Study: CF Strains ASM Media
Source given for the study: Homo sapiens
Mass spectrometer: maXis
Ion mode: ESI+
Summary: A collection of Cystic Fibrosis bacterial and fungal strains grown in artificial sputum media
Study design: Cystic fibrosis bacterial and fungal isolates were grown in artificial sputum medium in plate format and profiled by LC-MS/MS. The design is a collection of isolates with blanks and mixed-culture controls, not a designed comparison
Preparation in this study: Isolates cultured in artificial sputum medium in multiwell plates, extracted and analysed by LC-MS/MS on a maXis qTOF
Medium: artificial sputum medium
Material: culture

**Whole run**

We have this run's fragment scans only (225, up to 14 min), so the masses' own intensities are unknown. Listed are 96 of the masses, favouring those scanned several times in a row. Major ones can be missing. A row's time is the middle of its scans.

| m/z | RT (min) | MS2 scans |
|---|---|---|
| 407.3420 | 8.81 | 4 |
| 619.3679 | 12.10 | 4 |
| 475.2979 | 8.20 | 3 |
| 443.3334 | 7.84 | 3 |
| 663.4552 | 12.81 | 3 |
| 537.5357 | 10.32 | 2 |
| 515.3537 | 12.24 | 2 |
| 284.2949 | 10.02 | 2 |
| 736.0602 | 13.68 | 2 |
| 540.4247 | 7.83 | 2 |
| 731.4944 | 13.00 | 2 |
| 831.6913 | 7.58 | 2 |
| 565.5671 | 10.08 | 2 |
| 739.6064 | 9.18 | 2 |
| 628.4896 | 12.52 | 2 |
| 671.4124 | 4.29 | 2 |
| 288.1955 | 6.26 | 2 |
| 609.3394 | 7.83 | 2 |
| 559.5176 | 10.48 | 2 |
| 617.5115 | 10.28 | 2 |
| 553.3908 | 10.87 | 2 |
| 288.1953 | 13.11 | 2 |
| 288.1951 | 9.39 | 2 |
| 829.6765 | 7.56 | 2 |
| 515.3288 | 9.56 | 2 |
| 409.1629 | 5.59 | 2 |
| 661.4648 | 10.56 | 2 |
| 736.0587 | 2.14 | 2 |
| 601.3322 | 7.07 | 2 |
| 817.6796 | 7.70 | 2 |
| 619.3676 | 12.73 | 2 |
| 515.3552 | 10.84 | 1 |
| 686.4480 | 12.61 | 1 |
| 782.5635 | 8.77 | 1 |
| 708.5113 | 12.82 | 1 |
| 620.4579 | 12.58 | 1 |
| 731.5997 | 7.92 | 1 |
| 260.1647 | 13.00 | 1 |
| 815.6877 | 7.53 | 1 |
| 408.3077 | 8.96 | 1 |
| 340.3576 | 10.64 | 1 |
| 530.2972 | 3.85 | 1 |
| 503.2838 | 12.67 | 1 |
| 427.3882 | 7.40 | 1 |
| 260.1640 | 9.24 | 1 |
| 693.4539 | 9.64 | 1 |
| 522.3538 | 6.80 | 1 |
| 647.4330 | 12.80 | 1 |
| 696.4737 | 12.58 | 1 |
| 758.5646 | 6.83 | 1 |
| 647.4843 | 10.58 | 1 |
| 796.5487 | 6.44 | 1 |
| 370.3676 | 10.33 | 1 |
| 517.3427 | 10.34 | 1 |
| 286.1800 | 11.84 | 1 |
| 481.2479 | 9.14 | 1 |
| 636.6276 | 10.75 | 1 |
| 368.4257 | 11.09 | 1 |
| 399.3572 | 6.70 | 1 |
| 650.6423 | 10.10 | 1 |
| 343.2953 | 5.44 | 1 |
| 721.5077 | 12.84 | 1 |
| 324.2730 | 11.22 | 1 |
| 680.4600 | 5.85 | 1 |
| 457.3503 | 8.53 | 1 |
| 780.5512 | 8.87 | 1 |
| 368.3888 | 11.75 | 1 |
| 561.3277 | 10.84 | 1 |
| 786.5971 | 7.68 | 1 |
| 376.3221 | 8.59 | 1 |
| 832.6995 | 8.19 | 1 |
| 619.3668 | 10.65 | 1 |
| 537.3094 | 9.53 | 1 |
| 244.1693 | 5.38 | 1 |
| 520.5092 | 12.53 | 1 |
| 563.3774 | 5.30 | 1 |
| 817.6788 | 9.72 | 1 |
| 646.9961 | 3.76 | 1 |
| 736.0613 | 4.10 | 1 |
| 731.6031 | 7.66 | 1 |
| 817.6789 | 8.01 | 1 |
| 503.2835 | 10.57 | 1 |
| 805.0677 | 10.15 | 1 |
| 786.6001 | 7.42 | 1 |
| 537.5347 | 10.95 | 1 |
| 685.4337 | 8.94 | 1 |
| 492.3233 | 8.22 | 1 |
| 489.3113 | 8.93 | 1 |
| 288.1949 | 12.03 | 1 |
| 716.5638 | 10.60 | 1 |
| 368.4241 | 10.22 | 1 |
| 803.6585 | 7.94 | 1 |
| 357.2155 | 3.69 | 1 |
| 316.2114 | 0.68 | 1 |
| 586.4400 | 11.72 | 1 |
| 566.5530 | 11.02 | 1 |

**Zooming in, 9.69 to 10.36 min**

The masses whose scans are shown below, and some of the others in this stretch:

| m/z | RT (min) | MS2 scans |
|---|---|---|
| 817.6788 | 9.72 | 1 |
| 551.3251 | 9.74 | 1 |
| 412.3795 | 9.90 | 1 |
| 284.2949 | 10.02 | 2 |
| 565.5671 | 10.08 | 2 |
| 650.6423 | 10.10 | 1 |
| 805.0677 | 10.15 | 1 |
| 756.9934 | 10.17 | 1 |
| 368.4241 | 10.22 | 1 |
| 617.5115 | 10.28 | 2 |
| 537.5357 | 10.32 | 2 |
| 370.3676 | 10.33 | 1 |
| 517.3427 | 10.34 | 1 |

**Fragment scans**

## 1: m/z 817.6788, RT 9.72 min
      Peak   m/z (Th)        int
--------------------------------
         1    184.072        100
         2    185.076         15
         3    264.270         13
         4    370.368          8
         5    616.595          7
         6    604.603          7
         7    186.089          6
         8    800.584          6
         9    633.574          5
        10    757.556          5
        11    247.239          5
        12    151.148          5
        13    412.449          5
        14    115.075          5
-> Tentatively the lipid PC O-38:2 (C46H90NO7P, [M+NH4]+).
Peaks:
  115.075 C6H11O2+
  151.148 C11H19+
  184.072 C5H15NO4P+
  186.089 C5H17NO4P+
  247.239 C13H31N2O2+
  264.270 C18H34N+
  370.368 C23H48NO2+
  412.449 C27H58NO+
  604.603 C40H78NO2+

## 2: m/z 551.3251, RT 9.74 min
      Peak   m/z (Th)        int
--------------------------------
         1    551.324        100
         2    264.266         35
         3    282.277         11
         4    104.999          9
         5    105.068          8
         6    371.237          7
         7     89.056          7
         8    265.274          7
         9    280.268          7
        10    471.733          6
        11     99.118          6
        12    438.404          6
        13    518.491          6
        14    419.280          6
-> Mass differences fit C5H8O4 to 419.280. Fragments with one fitting formula: 99.118 C7H15+.

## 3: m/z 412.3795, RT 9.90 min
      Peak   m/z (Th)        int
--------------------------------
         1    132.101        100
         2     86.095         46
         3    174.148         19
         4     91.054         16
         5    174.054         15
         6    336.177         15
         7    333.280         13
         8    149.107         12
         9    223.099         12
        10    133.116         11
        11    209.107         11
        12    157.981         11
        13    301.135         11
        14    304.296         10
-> Ion C25H50NO3+, likely [M+H]+ of C25H49NO3; structure open.

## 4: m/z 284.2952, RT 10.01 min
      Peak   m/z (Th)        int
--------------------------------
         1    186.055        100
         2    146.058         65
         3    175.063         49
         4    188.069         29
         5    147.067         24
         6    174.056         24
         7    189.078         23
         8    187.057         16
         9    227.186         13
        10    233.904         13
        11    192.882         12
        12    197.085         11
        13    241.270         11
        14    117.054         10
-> Tentative composition C18H38NO+. Much of the strong signal is not assigned to this ion.

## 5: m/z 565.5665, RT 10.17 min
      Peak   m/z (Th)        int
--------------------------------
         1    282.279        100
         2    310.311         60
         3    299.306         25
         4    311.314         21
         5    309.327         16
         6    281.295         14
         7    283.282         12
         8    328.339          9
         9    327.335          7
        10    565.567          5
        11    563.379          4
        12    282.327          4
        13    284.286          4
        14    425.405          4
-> Likely N-[2-(hexadecanoylamino)ethyl]octadecanamide, CCCCCCCCCCCCCCCCCC(=O)NCCNC(=O)CCCCCCCCCCCCCCC or a close isomer (C36H72N2O2, [M+H]+). Class: Fatty Acyls.
Peaks:
  281.295 C18H37N2+
  282.279 C18H36NO+
  299.306 C18H39N2O+
  309.327 C20H41N2+
  310.311 C20H40NO+
  327.335 C20H43N2O+
  565.567 precursor

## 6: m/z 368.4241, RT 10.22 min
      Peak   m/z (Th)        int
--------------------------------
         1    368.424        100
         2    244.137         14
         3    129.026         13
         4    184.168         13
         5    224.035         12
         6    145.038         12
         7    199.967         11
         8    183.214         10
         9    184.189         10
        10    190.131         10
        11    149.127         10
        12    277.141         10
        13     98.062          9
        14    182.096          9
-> Tentative composition C25H54N+. A better scan would help confirm this.

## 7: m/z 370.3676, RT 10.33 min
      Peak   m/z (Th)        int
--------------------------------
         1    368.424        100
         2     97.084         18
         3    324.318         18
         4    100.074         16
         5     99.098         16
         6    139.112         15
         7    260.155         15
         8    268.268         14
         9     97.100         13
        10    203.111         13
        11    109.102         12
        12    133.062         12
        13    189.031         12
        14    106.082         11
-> Tentative composition C23H48NO2+. Much of the strong signal is not assigned to this ion.

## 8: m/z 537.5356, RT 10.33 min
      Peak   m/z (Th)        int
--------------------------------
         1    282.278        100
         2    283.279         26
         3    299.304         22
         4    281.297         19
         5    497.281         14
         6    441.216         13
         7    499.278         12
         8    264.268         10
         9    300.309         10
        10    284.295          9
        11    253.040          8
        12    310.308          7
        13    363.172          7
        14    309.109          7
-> Ion C34H69N2O2+, likely [M+H]+ of C34H68N2O2; structure open.
Peaks:
  264.268 C18H34N+
  281.297 C18H37N2+
  282.278 C18H36NO+
  284.295 C18H38NO+
  299.304 C18H39N2O+
  310.308 C20H40NO+
Candidates for C34H68N2O2 [M+H]+, with the chance of each:
  N-[2-(hexadecanoylamino)ethyl]hexadecanamide, CCCCCCCCCCCCCCCC(=O)NCCNC(=O)CCCCCCCCCCCCCCC, p=0.38
  2-hexyl-N-[2-(2-hexyldecanoylamino)ethyl]decanamide, CCCCCCCCC(CCCCCC)C(=O)NCCNC(=O)C(CCCCCC)CCCCCCCC, p=0.03
  something else, p=0.59

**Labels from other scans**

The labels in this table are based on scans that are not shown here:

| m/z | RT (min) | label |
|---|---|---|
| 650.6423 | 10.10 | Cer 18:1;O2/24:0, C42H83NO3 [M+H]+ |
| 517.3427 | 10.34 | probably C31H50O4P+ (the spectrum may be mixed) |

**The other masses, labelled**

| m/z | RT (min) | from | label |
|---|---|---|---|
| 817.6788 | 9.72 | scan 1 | tentatively PC O-38:2, C46H90NO7P [M+NH4]+ |
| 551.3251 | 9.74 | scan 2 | unknown |
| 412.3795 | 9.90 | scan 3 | probably C25H49NO3 [M+H]+ |
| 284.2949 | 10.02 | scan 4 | tentatively C18H38NO+ (the spectrum may be mixed) |
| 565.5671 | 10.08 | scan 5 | likely N-[2-(hexadecanoylamino)ethyl]octadecanamide or an isomer, C36H72N2O2 [M+H]+, usually a lab contaminant |
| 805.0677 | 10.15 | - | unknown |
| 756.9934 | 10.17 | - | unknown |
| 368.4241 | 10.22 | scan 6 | tentatively C25H54N+ |
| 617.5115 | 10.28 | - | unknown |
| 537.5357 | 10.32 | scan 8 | probably C34H68N2O2 [M+H]+ |
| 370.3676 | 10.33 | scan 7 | tentatively C23H48NO2+ (the spectrum may be mixed) |